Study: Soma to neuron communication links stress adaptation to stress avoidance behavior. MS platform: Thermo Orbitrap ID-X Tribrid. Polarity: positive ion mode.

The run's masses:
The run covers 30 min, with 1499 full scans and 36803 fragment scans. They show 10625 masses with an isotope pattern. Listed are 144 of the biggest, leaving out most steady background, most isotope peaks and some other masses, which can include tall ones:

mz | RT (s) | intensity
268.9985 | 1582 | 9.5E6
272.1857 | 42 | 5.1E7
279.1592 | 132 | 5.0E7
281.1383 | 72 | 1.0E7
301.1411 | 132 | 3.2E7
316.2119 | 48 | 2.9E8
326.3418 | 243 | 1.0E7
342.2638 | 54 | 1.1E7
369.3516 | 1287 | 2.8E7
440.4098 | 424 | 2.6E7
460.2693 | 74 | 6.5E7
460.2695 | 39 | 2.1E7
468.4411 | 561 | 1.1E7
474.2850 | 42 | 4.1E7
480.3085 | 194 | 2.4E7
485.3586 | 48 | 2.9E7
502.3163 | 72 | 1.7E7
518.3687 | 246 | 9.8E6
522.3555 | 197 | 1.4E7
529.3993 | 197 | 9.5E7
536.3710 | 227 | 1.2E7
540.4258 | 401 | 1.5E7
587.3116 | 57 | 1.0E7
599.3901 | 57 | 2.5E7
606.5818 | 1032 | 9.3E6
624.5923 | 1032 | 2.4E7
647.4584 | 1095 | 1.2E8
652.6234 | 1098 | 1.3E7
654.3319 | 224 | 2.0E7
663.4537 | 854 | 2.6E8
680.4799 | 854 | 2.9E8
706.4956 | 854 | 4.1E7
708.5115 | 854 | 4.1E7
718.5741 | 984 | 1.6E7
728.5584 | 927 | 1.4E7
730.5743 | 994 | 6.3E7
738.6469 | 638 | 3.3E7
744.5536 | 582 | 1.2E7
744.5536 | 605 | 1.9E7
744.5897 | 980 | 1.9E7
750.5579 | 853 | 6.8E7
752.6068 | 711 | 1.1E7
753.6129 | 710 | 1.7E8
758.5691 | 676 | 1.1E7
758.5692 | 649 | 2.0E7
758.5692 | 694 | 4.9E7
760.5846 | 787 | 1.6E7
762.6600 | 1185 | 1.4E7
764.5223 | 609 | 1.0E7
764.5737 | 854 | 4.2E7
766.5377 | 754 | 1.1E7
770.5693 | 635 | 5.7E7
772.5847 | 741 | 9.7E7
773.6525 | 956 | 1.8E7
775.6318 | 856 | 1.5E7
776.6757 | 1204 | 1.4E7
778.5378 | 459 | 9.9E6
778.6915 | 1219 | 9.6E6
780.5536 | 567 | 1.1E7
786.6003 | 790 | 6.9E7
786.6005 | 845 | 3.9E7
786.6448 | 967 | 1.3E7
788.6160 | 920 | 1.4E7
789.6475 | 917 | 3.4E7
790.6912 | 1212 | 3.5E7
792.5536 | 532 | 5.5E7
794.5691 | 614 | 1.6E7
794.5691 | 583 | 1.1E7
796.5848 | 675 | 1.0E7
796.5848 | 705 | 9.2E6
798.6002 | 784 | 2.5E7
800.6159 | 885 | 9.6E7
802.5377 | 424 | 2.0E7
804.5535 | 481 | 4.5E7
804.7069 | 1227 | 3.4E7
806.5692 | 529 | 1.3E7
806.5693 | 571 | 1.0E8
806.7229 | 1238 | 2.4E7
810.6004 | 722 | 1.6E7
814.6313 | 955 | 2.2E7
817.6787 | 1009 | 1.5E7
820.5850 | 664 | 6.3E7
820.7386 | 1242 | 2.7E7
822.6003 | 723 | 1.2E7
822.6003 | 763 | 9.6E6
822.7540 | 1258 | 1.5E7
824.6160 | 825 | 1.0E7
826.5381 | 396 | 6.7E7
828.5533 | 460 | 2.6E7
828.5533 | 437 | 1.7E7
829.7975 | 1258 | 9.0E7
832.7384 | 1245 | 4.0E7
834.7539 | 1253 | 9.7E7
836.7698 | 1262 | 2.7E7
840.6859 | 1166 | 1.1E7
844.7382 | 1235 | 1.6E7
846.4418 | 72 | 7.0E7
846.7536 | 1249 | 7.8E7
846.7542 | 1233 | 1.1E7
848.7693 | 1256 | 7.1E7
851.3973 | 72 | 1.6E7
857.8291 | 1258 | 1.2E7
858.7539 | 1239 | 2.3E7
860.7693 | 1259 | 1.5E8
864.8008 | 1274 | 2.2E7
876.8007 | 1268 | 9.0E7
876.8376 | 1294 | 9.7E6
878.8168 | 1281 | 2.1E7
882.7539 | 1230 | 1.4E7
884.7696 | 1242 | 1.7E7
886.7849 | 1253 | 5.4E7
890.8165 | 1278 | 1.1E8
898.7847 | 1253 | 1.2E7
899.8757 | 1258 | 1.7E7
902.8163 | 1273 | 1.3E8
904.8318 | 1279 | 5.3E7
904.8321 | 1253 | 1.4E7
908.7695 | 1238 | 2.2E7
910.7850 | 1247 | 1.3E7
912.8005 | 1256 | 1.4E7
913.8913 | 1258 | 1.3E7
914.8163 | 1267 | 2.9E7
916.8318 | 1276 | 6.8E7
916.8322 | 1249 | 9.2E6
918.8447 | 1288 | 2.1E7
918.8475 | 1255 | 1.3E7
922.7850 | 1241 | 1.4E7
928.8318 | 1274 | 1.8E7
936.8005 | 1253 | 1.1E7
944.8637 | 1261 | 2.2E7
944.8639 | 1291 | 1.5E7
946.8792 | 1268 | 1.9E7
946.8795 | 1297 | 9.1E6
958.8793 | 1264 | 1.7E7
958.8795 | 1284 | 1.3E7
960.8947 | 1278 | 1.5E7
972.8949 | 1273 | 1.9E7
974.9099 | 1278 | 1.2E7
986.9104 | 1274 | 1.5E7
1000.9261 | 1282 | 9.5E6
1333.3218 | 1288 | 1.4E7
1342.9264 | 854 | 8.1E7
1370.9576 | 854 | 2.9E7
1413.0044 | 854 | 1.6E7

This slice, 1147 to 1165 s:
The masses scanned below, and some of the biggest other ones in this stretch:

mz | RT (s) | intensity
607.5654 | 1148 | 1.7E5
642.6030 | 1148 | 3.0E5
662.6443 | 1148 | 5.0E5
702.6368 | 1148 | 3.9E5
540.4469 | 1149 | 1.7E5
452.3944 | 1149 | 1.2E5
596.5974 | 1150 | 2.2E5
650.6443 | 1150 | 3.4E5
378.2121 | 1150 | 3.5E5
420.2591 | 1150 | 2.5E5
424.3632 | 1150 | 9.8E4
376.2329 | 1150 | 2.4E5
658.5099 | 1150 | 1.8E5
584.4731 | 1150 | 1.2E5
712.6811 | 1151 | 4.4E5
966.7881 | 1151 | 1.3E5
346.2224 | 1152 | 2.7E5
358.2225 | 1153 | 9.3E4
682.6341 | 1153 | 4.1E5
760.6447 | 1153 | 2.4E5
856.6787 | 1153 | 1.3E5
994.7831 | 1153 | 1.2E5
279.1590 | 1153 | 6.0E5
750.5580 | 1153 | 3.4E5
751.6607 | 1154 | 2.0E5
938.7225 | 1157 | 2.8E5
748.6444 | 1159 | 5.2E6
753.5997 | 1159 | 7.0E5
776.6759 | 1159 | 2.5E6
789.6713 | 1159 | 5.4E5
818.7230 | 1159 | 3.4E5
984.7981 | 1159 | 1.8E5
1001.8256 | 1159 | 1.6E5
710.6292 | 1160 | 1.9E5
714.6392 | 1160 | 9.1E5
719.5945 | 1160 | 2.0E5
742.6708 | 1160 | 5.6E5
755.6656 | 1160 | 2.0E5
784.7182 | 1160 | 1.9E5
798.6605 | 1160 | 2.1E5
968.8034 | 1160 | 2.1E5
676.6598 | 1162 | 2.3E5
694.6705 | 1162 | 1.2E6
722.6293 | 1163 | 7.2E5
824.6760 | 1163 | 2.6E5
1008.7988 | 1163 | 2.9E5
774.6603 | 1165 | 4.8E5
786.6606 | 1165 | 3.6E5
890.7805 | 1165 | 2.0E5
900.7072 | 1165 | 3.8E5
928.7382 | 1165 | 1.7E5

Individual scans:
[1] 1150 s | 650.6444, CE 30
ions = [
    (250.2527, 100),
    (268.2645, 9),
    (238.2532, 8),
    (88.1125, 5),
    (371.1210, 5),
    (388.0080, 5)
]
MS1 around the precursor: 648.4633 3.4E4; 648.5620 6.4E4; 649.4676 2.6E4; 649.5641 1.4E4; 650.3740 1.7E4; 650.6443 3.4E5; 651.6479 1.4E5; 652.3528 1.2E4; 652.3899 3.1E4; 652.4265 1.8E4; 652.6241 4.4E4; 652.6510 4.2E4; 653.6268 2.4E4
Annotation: C42H84NO3+; most likely C42H83NO3 as [M+H]+. No structure assigned. Likely class: Sphingolipids.
Annotated peaks: 88.1125 C5H14N+; 238.2532 C16H32N+; 250.2527 C17H32N+

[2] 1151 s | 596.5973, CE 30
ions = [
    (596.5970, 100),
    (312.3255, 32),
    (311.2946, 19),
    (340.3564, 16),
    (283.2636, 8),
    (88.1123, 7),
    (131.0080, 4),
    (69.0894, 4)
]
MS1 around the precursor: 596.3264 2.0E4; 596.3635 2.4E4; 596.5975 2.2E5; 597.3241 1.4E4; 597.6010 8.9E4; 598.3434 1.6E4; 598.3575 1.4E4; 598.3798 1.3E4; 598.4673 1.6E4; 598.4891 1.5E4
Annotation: The ion is C38H78NO3+. Likely class: Fatty Acyls.
Annotated peaks: 283.2636 C18H35O2+; 311.2946 C20H39O2+; 312.3255 C20H42NO+; 340.3564 C22H46NO+; 596.5970 C38H78NO3+ precursor

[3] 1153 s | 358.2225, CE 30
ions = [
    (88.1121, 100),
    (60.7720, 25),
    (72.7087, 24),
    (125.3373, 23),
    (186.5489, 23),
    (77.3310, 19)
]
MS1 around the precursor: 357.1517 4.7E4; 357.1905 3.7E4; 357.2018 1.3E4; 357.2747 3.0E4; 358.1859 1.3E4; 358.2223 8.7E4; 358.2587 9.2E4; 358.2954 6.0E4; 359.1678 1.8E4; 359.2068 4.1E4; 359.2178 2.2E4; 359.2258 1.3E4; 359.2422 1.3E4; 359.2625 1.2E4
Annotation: Tentative composition C18H32NO6+. This ion alone may not settle the call. Some main peaks are unassigned, so the spectrum may be mixed. The spectrum may be mixed.

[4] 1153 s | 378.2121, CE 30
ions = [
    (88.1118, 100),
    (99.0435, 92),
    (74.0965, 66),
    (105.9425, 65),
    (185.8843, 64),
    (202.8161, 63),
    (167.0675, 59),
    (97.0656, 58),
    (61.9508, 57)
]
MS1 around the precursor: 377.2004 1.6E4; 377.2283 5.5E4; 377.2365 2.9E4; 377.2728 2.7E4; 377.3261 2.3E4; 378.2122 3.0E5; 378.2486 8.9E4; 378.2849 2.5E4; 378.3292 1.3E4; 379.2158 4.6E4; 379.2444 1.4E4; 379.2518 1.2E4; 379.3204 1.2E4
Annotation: Tentative composition C17H32NO8+. This scan alone may not settle the call.
Annotated peaks: 74.0965 C4H12N+; 88.1118 C5H14N+; 97.0656 C6H9O+; 99.0435 C5H7O2+

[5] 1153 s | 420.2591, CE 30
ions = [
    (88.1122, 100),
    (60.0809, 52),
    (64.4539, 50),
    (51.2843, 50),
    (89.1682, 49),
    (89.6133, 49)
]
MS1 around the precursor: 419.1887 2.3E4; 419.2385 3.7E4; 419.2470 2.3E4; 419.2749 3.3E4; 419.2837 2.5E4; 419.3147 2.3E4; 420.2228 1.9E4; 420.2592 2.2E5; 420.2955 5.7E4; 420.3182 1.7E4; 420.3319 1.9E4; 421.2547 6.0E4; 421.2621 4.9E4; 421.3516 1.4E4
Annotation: Tentative composition C20H38NO8+. This scan alone may not settle the call. Some main peaks are unassigned, so the spectrum may be mixed.

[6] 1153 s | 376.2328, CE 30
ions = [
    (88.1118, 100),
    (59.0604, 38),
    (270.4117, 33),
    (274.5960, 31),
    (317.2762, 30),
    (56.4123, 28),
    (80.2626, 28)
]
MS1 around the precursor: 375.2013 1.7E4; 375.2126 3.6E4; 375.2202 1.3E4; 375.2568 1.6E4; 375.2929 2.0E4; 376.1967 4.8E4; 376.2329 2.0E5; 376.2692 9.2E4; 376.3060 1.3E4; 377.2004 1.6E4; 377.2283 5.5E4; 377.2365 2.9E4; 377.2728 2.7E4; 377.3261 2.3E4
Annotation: Tentative composition C18H34NO7+. This scan alone may not settle the call. Some main peaks are unassigned, so the spectrum may be mixed.

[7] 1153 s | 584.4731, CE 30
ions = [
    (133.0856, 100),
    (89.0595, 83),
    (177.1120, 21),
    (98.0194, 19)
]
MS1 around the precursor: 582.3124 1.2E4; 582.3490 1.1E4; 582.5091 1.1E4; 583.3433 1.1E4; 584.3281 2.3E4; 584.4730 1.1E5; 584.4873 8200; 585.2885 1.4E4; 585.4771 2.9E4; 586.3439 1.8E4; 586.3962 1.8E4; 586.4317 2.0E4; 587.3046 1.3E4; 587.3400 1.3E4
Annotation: [M+NH4]+ of C30H62O9; a weak lead is CCCCCCCCCCCCCCOCCOCCOCCOCCOCCOCCOCCOCCO or something close to it.
Annotated peaks: 89.0595 C4H9O2+; 133.0856 C6H13O3+; 177.1120 C8H17O4+

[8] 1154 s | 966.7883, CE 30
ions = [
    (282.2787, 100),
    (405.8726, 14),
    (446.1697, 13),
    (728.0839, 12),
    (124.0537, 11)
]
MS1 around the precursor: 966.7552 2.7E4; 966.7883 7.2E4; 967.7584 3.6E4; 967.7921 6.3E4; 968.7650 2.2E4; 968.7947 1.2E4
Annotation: C57H109NO8P+; most likely C57H108NO8P as [M+H]+. No structure assigned. Likely class: Glycerophospholipids.
Possible structures for C57H108NO8P [M+H]+ (probability): 9% CCCCCCC=CCCCCCCCCCC(=O)OC(COC=CCCCCCCC=CCCCCCCCC)COP(=O)(O)OCCNC(=O)CCCCCCCCCCCCCCC; 3% CCCCCC=CCC=CCCCCCCCC(=O)OC(COC=CCCCCCCCCCCCCCCCC)COP(=O)(O)OCCNC(=O)CCCCCCCCCCCCCCC; 88% not listed
Annotated peaks: 282.2787 C18H36NO+

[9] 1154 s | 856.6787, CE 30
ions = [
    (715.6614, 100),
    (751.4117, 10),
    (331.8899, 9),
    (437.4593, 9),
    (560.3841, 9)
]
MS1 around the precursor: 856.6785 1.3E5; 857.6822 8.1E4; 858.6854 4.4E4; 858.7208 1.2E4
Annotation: Level 3: PE 44:2 | C49H94NO8P | [M+H]+.

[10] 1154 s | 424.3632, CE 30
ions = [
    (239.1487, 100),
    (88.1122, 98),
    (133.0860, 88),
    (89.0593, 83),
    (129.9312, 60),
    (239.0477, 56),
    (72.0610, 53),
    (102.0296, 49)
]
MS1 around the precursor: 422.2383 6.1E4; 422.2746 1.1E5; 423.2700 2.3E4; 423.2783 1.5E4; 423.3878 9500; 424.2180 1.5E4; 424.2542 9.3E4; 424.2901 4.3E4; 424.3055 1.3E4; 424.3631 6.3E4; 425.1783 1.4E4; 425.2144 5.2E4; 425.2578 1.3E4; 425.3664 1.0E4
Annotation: Tentative composition C22H50NO6+. Likely class: Organooxygen compounds. The spectrum may be mixed.
Annotated peaks: 239.1487 C10H23O6+ (C12H27N lost)

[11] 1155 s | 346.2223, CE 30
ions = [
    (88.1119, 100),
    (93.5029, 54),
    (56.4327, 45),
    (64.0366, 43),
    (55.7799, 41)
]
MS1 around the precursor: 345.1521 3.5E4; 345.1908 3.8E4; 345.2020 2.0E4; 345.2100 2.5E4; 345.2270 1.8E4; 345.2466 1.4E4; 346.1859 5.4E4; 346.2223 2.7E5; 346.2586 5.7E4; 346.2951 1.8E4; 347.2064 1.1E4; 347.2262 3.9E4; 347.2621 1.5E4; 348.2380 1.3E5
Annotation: Tentative composition C17H32NO6+. This scan alone may not settle the call. Some main peaks are unassigned, so the spectrum may be mixed.

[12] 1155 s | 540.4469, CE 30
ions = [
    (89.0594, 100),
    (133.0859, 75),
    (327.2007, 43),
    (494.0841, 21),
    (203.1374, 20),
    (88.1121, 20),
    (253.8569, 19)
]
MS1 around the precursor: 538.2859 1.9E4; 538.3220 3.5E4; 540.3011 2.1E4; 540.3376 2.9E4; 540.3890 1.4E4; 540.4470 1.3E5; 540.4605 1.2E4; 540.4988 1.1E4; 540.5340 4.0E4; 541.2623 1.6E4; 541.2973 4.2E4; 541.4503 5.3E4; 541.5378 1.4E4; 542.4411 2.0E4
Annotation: [M+NH4]+ of C28H58O8; a weak lead is CCCCCCCCCCCCCCOCCOCCOCCOCCOCCOCCOCCO or something close to it. Likely class: Organooxygen compounds.
Annotated peaks: 327.2007 C14H31O8+

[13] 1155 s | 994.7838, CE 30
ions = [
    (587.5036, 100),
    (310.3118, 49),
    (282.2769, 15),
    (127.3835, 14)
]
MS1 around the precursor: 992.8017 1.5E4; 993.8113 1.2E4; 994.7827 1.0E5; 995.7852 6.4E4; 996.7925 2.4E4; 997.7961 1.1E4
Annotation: Tentative composition C58H109NO9P+. Likely class: Glycerophospholipids. This scan alone may not settle the call.
Annotated peaks: 587.5036 C38H67O4+

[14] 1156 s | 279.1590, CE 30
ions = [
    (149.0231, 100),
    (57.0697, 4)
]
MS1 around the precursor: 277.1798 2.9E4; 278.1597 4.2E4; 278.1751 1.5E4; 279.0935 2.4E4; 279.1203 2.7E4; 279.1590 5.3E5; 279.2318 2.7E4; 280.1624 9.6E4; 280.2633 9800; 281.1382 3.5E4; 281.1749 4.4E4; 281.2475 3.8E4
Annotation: C16H23O4+; most likely C16H22O4 as [M+H]+. No structure assigned. Likely class: Benzene and substituted derivatives.
Annotated peaks: 57.0697 C4H9+; 149.0231 C8H5O3+ (C8H18O lost)

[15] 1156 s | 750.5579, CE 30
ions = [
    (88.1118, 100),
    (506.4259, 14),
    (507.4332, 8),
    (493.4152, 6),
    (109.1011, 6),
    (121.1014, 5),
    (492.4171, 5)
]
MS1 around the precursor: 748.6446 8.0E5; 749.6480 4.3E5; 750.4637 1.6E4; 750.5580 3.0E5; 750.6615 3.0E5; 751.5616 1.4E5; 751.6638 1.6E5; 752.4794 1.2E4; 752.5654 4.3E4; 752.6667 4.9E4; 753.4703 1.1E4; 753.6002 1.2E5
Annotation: Low-mass fragments fit 121.1014 C9H13+, 109.1011 C8H13+, 88.1118 C5H14N+. The spectrum may be mixed.

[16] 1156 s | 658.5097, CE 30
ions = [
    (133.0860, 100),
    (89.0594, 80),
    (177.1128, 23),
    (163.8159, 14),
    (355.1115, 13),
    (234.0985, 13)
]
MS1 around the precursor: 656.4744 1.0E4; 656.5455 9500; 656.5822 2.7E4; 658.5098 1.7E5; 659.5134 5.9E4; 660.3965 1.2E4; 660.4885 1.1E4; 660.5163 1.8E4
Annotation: C33H72NO11+; most likely C33H68O11 as [M+NH4]+. No structure assigned. Likely class: Organooxygen compounds.
Possible structures for C33H68O11 [M+NH4]+ (probability): 23% C13-Alcohol-10-ethoxylate, CCCCCCCCCCCCCOCCOCCOCCOCCOCCOCCOCCOCCOCCOCCO; 20% CCCCCCCCCCCC(C)OCCOCCOCCOCCOCCOCCOCCOCCOCCOCCO; 5% CC(C)CCCCCCCCCCOCCOCCOCCOCCOCCOCCOCCOCCOCCOCCO; 52% not listed
Annotated peaks: 89.0594 C4H9O2+; 133.0860 C6H13O3+; 177.1128 C8H17O4+

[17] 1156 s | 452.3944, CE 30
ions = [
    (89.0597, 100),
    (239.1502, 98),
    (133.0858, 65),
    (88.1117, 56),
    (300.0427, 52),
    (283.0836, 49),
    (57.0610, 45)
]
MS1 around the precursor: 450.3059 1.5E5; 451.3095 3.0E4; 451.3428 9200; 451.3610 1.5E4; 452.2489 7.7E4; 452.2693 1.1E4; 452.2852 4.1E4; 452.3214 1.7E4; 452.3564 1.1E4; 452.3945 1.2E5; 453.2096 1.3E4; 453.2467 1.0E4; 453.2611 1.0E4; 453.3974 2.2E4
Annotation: Tentative composition C24H54NO6+. The spectrum may be mixed.

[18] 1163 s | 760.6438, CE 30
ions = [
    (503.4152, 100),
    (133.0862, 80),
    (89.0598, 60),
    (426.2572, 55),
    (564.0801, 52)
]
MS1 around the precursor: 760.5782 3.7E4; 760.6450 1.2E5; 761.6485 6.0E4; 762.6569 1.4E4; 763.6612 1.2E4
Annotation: Tentative composition C47H86NO6+. This scan alone may not settle the call.

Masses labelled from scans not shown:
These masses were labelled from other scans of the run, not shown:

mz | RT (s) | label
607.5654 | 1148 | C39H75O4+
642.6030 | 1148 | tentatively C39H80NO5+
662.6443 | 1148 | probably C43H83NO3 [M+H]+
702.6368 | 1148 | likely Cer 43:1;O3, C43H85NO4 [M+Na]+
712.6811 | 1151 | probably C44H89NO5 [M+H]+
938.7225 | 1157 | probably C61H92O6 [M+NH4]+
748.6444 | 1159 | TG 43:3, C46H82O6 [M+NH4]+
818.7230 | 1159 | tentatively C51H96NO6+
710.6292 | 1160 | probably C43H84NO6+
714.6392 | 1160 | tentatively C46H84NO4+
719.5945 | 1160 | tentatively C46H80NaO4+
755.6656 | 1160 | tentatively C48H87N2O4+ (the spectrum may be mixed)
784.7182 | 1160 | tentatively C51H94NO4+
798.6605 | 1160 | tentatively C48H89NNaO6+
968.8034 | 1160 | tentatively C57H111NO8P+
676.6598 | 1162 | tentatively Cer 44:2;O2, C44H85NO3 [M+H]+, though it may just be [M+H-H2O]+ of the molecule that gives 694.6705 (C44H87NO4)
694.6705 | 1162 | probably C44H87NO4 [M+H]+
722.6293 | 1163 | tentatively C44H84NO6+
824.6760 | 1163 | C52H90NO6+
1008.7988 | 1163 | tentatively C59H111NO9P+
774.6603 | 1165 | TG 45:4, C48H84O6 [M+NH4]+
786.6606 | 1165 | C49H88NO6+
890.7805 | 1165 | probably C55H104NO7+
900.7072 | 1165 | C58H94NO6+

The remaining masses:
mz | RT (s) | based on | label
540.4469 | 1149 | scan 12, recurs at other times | tentatively CCCCCCCCCCCCCCOCCOCCOCCOCCOCCOCCOCCO or an isomer, C28H58O8 [M+NH4]+, usually a lab contaminant (perhaps background, or a peak's tail)
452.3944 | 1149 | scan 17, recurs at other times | tentatively C24H54NO6+ (the spectrum may be mixed) (perhaps background, or a peak's tail)
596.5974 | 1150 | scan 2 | C38H78NO3+
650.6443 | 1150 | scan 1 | probably C42H83NO3 [M+H]+
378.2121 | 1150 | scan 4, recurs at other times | tentatively C17H32NO8+ (perhaps background, or a peak's tail)
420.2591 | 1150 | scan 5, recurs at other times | tentatively C20H38NO8+ (the spectrum may be mixed) (perhaps background, or a peak's tail)
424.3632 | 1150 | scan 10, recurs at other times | tentatively C22H50NO6+ (the spectrum may be mixed) (perhaps background, or a peak's tail)
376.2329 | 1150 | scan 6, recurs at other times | tentatively C18H34NO7+ (the spectrum may be mixed) (perhaps background, or a peak's tail)
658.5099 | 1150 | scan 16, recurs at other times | probably C33H68O11 [M+NH4]+ (perhaps background, or a peak's tail)
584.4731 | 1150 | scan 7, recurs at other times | tentatively CCCCCCCCCCCCCCOCCOCCOCCOCCOCCOCCOCCOCCO or an isomer, C30H62O9 [M+NH4]+, usually a lab contaminant (perhaps background, or a peak's tail)
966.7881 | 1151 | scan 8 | probably C57H108NO8P [M+H]+
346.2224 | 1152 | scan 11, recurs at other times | tentatively C17H32NO6+ (the spectrum may be mixed) (perhaps background, or a peak's tail)
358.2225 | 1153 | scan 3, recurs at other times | tentatively C18H32NO6+ (the spectrum may be mixed) (perhaps background, or a peak's tail)
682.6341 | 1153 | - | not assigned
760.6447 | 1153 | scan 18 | tentatively C47H86NO6+
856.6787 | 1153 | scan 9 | PE 44:2, C49H94NO8P [M+H]+
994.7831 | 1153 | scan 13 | tentatively C58H109NO9P+
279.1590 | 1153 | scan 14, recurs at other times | probably C16H22O4 [M+H]+ (perhaps background, or a peak's tail)
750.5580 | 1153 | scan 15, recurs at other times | not assigned (perhaps background, or a peak's tail)
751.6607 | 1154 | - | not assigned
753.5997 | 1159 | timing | probably [M+Na]+ of the molecule that gives 748.6444 (TG 43:3)
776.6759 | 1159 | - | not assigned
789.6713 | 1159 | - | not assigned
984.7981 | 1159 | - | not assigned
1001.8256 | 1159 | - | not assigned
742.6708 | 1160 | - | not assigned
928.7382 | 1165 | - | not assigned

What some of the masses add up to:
- At 1159 s, 2 masses probably come from one molecule, TG 43:3 (C46H82O6): 748.6444 [M+NH4]+ and 753.5997 [M+Na]+.